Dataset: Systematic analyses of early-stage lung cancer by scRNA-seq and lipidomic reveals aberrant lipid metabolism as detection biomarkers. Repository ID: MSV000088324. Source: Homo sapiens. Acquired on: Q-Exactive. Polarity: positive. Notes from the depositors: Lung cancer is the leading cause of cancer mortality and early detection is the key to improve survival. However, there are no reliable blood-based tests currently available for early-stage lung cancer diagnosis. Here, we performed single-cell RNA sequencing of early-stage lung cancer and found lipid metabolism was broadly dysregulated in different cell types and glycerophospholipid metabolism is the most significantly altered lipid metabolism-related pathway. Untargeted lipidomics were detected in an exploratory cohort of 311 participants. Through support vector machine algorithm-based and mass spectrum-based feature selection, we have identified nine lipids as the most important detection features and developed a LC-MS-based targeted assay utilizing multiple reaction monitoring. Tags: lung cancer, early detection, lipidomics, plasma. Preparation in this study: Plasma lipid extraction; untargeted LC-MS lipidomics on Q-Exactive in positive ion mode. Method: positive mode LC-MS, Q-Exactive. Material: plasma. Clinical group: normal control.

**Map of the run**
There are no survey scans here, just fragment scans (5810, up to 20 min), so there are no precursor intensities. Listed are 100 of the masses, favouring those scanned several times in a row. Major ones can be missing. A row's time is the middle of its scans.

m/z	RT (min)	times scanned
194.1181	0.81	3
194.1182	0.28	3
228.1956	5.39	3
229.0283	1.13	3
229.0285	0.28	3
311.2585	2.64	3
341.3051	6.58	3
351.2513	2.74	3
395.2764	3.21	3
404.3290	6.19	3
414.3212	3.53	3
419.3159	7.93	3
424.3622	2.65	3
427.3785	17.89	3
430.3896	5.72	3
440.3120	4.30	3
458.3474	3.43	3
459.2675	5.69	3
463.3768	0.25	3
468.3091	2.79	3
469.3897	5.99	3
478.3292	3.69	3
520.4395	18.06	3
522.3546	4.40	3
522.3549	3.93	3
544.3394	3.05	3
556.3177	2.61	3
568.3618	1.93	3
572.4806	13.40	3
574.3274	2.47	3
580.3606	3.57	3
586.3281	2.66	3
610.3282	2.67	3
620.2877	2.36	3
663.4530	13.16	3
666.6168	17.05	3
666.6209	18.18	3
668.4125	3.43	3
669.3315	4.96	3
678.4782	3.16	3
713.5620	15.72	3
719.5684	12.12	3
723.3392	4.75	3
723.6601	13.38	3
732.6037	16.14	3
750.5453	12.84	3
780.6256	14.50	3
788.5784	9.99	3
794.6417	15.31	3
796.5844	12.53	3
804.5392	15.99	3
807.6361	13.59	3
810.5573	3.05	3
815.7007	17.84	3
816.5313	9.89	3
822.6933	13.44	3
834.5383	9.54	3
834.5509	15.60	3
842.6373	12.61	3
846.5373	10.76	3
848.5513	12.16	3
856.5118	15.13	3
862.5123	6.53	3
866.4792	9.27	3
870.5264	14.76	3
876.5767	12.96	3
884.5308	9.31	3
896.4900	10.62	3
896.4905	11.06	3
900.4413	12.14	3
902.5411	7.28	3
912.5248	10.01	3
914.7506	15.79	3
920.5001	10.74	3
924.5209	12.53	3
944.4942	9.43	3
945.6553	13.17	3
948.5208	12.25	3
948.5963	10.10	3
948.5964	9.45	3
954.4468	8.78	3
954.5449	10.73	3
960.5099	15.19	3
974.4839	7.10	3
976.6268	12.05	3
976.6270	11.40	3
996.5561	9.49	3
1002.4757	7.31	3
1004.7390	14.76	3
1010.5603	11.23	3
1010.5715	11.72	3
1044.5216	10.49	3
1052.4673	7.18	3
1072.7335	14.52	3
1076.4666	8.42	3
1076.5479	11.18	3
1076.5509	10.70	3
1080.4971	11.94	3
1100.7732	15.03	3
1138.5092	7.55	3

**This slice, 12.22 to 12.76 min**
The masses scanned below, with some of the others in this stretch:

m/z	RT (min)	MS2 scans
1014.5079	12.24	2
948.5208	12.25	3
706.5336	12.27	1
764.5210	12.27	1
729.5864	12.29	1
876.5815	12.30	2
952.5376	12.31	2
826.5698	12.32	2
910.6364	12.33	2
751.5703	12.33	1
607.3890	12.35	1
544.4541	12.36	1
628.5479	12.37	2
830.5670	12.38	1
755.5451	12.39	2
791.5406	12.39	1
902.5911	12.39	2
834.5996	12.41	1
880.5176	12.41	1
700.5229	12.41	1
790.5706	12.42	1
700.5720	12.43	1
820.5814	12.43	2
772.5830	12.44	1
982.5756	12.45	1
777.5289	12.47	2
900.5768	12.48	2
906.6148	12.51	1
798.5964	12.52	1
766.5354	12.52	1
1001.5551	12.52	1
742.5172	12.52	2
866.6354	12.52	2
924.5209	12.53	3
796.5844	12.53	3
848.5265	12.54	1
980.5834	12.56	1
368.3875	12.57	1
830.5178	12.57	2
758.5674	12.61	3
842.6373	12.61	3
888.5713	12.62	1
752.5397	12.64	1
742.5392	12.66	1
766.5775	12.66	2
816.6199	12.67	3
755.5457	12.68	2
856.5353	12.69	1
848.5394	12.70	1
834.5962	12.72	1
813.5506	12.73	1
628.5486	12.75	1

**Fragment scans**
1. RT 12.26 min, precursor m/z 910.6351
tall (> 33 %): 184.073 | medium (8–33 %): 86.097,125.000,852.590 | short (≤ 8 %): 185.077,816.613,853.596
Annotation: [M+H]+ of PC 46:10, C54H88NO8P (rule-based lipid annotation).
Peak formulas, by exact mass:
86.097 = C5H12N+
125.000 = C2H6O4P+
852.590 = C51H83NO7P+ (C3H6O lost)

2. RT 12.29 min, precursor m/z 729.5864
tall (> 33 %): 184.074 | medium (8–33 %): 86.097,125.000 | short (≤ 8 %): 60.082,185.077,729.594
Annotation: Fragments are those of a sphingomyelin. Mass fits SM 36:2;O2, C41H81N2O6P, as [M+H]+.
Peak formulas, by exact mass:
86.097 = C5H12N+
125.000 = C2H6O4P+
729.594 = C41H82N2O6P+ (precursor)

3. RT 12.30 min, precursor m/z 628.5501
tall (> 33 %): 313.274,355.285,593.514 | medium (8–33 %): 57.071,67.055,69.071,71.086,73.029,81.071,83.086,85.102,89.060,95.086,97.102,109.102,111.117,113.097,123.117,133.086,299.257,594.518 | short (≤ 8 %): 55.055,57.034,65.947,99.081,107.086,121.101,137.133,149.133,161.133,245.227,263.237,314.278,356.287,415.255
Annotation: Ion formula probably C37H74NO6+.
Peak formulas, by exact mass:
55.055 = C4H7+
57.034 = C3H5O+
57.071 = C4H9+
67.055 = C5H7+
69.071 = C5H9+
71.086 = C5H11+
73.029 = C3H5O2+
81.071 = C6H9+
83.086 = C6H11+
85.102 = C6H13+
95.086 = C7H11+
97.102 = C7H13+
109.102 = C8H13+
111.117 = C8H15+
113.097 = C7H13O+
121.101 = C9H13+
123.117 = C9H15+
137.133 = C10H17+
161.133 = C12H17+
263.237 = C18H31O+
299.257 = C18H35O3+
313.274 = C19H37O3+
355.285 = C21H39O4+
593.514 = C37H69O5+ (H2O + NH3 lost)

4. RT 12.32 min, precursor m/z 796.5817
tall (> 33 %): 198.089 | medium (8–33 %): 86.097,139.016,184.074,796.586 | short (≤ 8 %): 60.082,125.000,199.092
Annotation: Likely formula C45H82NO8P ([M+H]+, ion C45H83NO8P+). Class: Glycerophospholipids.
Peak formulas, by exact mass:
60.082 = C3H10N+
86.097 = C5H12N+
139.016 = C3H8O4P+
198.089 = C6H17NO4P+
796.586 = C45H83NO8P+ (precursor)
Candidates for C45H83NO8P [M]+, with the chance of each:
0.06 CCCCCC=CCC=CCC=CCC=CCCCC(=O)OC(COC(=O)CCCCCCCCCCCCCCC)COP(=O)(OC)OCC[N+](C)(C)C (in silico)
0.06 CCCCCC=CCC=CCCCCCCCC(=O)OCC(COP(=O)(OC)OCC[N+](C)(C)C)OC(=O)CCCCCCCC=CCC=CCCCCC (in silico)
0.88 not listed

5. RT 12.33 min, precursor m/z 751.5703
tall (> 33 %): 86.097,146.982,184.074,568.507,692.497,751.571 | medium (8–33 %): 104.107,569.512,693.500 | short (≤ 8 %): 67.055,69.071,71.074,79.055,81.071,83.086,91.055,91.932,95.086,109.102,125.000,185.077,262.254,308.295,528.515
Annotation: Elutes with scan 2, and the two masses fit one molecule, C41H81N2O6P, as [M+H]+ there and [M+Na]+ here. The ion is then C41H81N2NaO6P+.
Peak formulas, by exact mass:
67.055 = C5H7+
69.071 = C5H9+
81.071 = C6H9+
86.097 = C5H12N+
95.086 = C7H11+
104.107 = C5H14NO+
692.497 = C38H72NNaO6P+ (C3H9N lost)
751.571 = C41H81N2NaO6P+ (precursor)

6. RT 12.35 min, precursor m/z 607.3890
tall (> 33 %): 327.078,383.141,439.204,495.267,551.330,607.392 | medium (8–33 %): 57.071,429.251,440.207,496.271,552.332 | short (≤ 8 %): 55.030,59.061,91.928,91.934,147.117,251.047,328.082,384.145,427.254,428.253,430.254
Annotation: Likely formula C38H55O4P ([M+H]+, ion C38H56O4P+). Class: Organic phosphoric acids and derivatives.
Peak formulas, by exact mass:
57.071 = C4H9+
251.047 = C12H12O4P+
327.078 = C18H16O4P+
383.141 = C22H24O4P+
439.204 = C26H32O4P+
495.267 = C30H40O4P+
551.330 = C34H48O4P+ (C4H8 lost)
607.392 = C38H56O4P+ (precursor)
Candidates for C38H55O4P [M+H]+, with the chance of each:
0.15 CC(C)(C)c1ccc(OP(=O)(Oc2ccc(C(C)(C)C)cc2C(C)(C)C)Oc2ccc(C(C)(C)C)cc2C(C)(C)C)cc1 (in silico)
0.14 (2-tert-butylphenyl) bis(2,4-ditert-butylphenyl) phosphate, CC(C)(C)c1ccc(OP(=O)(Oc2ccccc2C(C)(C)C)Oc2ccc(C(C)(C)C)cc2C(C)(C)C)c(C(C)(C)C)c1
0.71 not listed

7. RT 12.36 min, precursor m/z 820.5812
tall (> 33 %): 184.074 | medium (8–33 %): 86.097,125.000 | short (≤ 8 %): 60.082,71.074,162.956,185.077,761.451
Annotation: The ion is C47H83NO8P+. Class: Glycerophospholipids.
Peak formulas, by exact mass:
86.097 = C5H12N+
125.000 = C2H6O4P+

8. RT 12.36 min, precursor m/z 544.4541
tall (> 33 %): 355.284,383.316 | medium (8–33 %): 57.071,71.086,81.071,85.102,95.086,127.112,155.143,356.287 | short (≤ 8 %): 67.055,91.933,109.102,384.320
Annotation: Likely formula C31H58O6 ([M+NH4]+, ion C31H62NO6+). Class: Glycerolipids.
Peak formulas, by exact mass:
57.071 = C4H9+
67.055 = C5H7+
71.086 = C5H11+
81.071 = C6H9+
85.102 = C6H13+
95.086 = C7H11+
109.102 = C8H13+
127.112 = C8H15O+
155.143 = C10H19O+
355.284 = C21H39O4+
383.316 = C23H43O4+

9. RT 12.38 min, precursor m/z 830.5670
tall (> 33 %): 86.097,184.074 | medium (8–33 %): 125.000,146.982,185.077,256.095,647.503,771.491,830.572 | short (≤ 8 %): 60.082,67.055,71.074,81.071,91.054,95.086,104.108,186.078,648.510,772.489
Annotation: The ion is C46H82NNaO8P+. Class: Glycerophospholipids.
Peak formulas, by exact mass:
86.097 = C5H12N+
104.108 = C5H14NO+
146.982 = C2H5NaO4P+
830.572 = C46H82NNaO8P+ (precursor)

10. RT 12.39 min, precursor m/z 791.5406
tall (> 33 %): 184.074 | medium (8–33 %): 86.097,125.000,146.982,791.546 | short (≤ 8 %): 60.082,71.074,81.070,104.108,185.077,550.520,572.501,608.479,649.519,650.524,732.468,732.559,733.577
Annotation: Tentatively the lipid PE 40:7 (C45H76NO8P, [M+H]+). What was isolated is the M+1 isotope of that ion.

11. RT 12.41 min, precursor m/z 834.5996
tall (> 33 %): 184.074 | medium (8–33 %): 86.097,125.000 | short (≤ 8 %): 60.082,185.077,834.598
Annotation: Level 3: PC 40:6 | C48H84NO8P | [M+H]+.
Peak formulas, by exact mass:
60.082 = C3H10N+
86.097 = C5H12N+
125.000 = C2H6O4P+
834.598 = C48H85NO8P+ (precursor)

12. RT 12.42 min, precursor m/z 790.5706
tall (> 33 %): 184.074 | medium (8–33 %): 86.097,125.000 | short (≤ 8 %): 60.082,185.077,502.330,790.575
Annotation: [M+H]+ of PC O-38:7, C46H80NO7P (rule-based lipid annotation).
Peak formulas, by exact mass:
86.097 = C5H12N+
125.000 = C2H6O4P+
790.575 = C46H81NO7P+ (precursor)

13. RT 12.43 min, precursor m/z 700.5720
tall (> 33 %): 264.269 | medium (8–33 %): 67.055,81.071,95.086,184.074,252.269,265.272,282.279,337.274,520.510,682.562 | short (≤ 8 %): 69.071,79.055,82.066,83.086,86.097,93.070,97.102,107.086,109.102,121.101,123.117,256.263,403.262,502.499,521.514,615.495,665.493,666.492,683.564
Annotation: Fragments are those of a hexosylceramide. Mass fits HexCer 18:1;O2/16:0, C40H77NO8, as [M+H]+.
Peak formulas, by exact mass:
67.055 = C5H7+
69.071 = C5H9+
81.071 = C6H9+
82.066 = C5H8N+
93.070 = C7H9+
95.086 = C7H11+
109.102 = C8H13+
121.101 = C9H13+
252.269 = C17H34N+
264.269 = C18H34N+
282.279 = C18H36NO+
337.274 = C21H37O3+
502.499 = C34H64NO+
520.510 = C34H66NO2+
682.562 = C40H76NO7+ (H2O lost)

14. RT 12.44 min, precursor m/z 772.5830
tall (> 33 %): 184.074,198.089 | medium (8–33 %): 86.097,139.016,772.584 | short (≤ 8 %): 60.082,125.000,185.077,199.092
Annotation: The ion is C43H83NO8P+.
Peak formulas, by exact mass:
60.082 = C3H10N+
86.097 = C5H12N+
125.000 = C2H6O4P+
139.016 = C3H8O4P+
198.089 = C6H17NO4P+
772.584 = C43H83NO8P+ (precursor)

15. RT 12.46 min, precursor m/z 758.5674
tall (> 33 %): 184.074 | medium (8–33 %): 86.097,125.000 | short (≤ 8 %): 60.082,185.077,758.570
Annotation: phosphatidylcholine; PC 34:2; C42H80NO8P; [M+H]+.
Peak formulas, by exact mass:
86.097 = C5H12N+
125.000 = C2H6O4P+
758.570 = C42H81NO8P+ (precursor)

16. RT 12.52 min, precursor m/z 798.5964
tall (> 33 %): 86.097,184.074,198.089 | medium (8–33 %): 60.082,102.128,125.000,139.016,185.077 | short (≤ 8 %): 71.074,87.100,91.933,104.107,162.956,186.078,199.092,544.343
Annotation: The ion is C45H85NO8P+. Class: Glycerophospholipids.
Peak formulas, by exact mass:
60.082 = C3H10N+
86.097 = C5H12N+
102.128 = C6H16N+
125.000 = C2H6O4P+
139.016 = C3H8O4P+
198.089 = C6H17NO4P+
544.343 = C28H51NO7P+

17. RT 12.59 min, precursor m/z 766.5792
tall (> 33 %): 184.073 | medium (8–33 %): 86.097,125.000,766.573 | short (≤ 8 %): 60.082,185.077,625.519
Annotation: The ion is C44H81NO7P+.
Peak formulas, by exact mass:
86.097 = C5H12N+
125.000 = C2H6O4P+
766.573 = C44H81NO7P+ (precursor)

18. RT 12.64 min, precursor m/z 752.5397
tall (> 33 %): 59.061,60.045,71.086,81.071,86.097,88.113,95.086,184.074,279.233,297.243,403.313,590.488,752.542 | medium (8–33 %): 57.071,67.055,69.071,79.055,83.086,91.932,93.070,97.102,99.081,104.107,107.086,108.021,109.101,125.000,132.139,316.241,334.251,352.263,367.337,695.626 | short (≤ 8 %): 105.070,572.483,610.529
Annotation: Losses from the precursor: C6H10O5 to 590.488. By mass alone: 132.139 C7H18NO+, 109.101 C8H13+, 107.086 C8H11+, 105.070 C8H9+, 104.107 C5H14NO+, 97.102 C7H13+, 95.086 C7H11+, 93.070 C7H9+, 88.113 C5H14N+, 86.097 C5H12N+, 83.086 C6H11+, 81.071 C6H9+, 79.055 C6H7+, 71.086 C5H11+, 69.071 C5H9+, 67.055 C5H7+, 60.045 C2H6NO+, 59.061 C2H7N2+, 57.071 C4H9+. No confident formula. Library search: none.

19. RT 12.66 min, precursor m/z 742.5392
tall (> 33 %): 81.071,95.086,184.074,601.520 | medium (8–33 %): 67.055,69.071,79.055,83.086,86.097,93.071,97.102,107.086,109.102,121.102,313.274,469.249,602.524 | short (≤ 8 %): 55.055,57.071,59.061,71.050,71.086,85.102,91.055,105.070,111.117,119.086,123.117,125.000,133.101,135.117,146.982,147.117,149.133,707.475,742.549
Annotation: The ion is C41H77NO8P+.
Peak formulas, by exact mass:
55.055 = C4H7+
57.071 = C4H9+
67.055 = C5H7+
69.071 = C5H9+
71.086 = C5H11+
79.055 = C6H7+
81.071 = C6H9+
83.086 = C6H11+
86.097 = C5H12N+
91.055 = C7H7+
93.071 = C7H9+
95.086 = C7H11+
97.102 = C7H13+
105.070 = C8H9+
107.086 = C8H11+
109.102 = C8H13+
121.102 = C9H13+
123.117 = C9H15+
125.000 = C2H6O4P+
135.117 = C10H15+
149.133 = C11H17+
313.274 = C19H37O3+
601.520 = C39H69O4+
742.549 = C41H77NO8P+ (precursor)

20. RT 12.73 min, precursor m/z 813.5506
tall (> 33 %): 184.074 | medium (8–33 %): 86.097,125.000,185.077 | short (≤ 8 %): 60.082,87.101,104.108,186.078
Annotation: By mass alone: 104.108 C5H14NO+, 86.097 C5H12N+. No confident formula. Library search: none.

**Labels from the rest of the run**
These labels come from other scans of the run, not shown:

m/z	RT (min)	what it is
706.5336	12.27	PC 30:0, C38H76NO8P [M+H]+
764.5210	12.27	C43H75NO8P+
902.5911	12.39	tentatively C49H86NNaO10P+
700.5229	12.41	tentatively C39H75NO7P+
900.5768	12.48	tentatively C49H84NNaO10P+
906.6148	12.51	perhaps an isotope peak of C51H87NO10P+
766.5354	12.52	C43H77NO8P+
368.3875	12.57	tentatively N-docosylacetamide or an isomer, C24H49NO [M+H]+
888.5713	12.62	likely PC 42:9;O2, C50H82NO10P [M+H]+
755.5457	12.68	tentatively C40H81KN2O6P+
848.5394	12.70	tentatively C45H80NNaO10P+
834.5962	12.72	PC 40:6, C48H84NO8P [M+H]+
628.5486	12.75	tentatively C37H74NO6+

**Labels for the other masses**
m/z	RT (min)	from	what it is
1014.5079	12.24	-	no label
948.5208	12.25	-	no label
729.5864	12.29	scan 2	SM 36:2;O2, C41H81N2O6P [M+H]+
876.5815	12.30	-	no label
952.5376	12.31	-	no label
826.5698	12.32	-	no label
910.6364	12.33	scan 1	PC 46:10, C54H88NO8P [M+H]+
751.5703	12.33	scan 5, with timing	probably [M+Na]+ of the molecule that gives 729.5864 (SM 36:2;O2)
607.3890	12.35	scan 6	probably C38H55O4P [M+H]+
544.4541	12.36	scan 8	probably C31H58O6 [M+NH4]+
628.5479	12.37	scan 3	tentatively C37H74NO6+
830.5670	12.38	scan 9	C46H82NNaO8P+
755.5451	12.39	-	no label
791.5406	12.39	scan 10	perhaps an isotope peak of C45H77NO8P+
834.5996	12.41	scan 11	PC 40:6, C48H84NO8P [M+H]+
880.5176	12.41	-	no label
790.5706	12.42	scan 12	PC O-38:7, C46H80NO7P [M+H]+
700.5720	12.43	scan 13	HexCer 18:1;O2/16:0, C40H77NO8 [M+H]+
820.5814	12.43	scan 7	C47H83NO8P+
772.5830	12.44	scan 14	C43H83NO8P+
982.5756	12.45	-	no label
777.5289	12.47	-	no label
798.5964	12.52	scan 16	C45H85NO8P+
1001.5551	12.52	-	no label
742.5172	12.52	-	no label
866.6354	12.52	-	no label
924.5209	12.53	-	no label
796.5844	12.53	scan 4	probably C45H82NO8P [M+H]+
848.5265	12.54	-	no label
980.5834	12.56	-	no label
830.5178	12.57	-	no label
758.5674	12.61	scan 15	PC 34:2, C42H80NO8P [M+H]+
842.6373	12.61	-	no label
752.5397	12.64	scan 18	no label
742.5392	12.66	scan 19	C41H77NO8P+
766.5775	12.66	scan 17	C44H81NO7P+
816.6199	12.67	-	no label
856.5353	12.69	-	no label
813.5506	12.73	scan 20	no label

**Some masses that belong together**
- At 12.29 min, 2 masses probably come from one molecule, SM 36:2;O2 (C41H81N2O6P): 729.5864 [M+H]+ and 751.5703 [M+Na]+.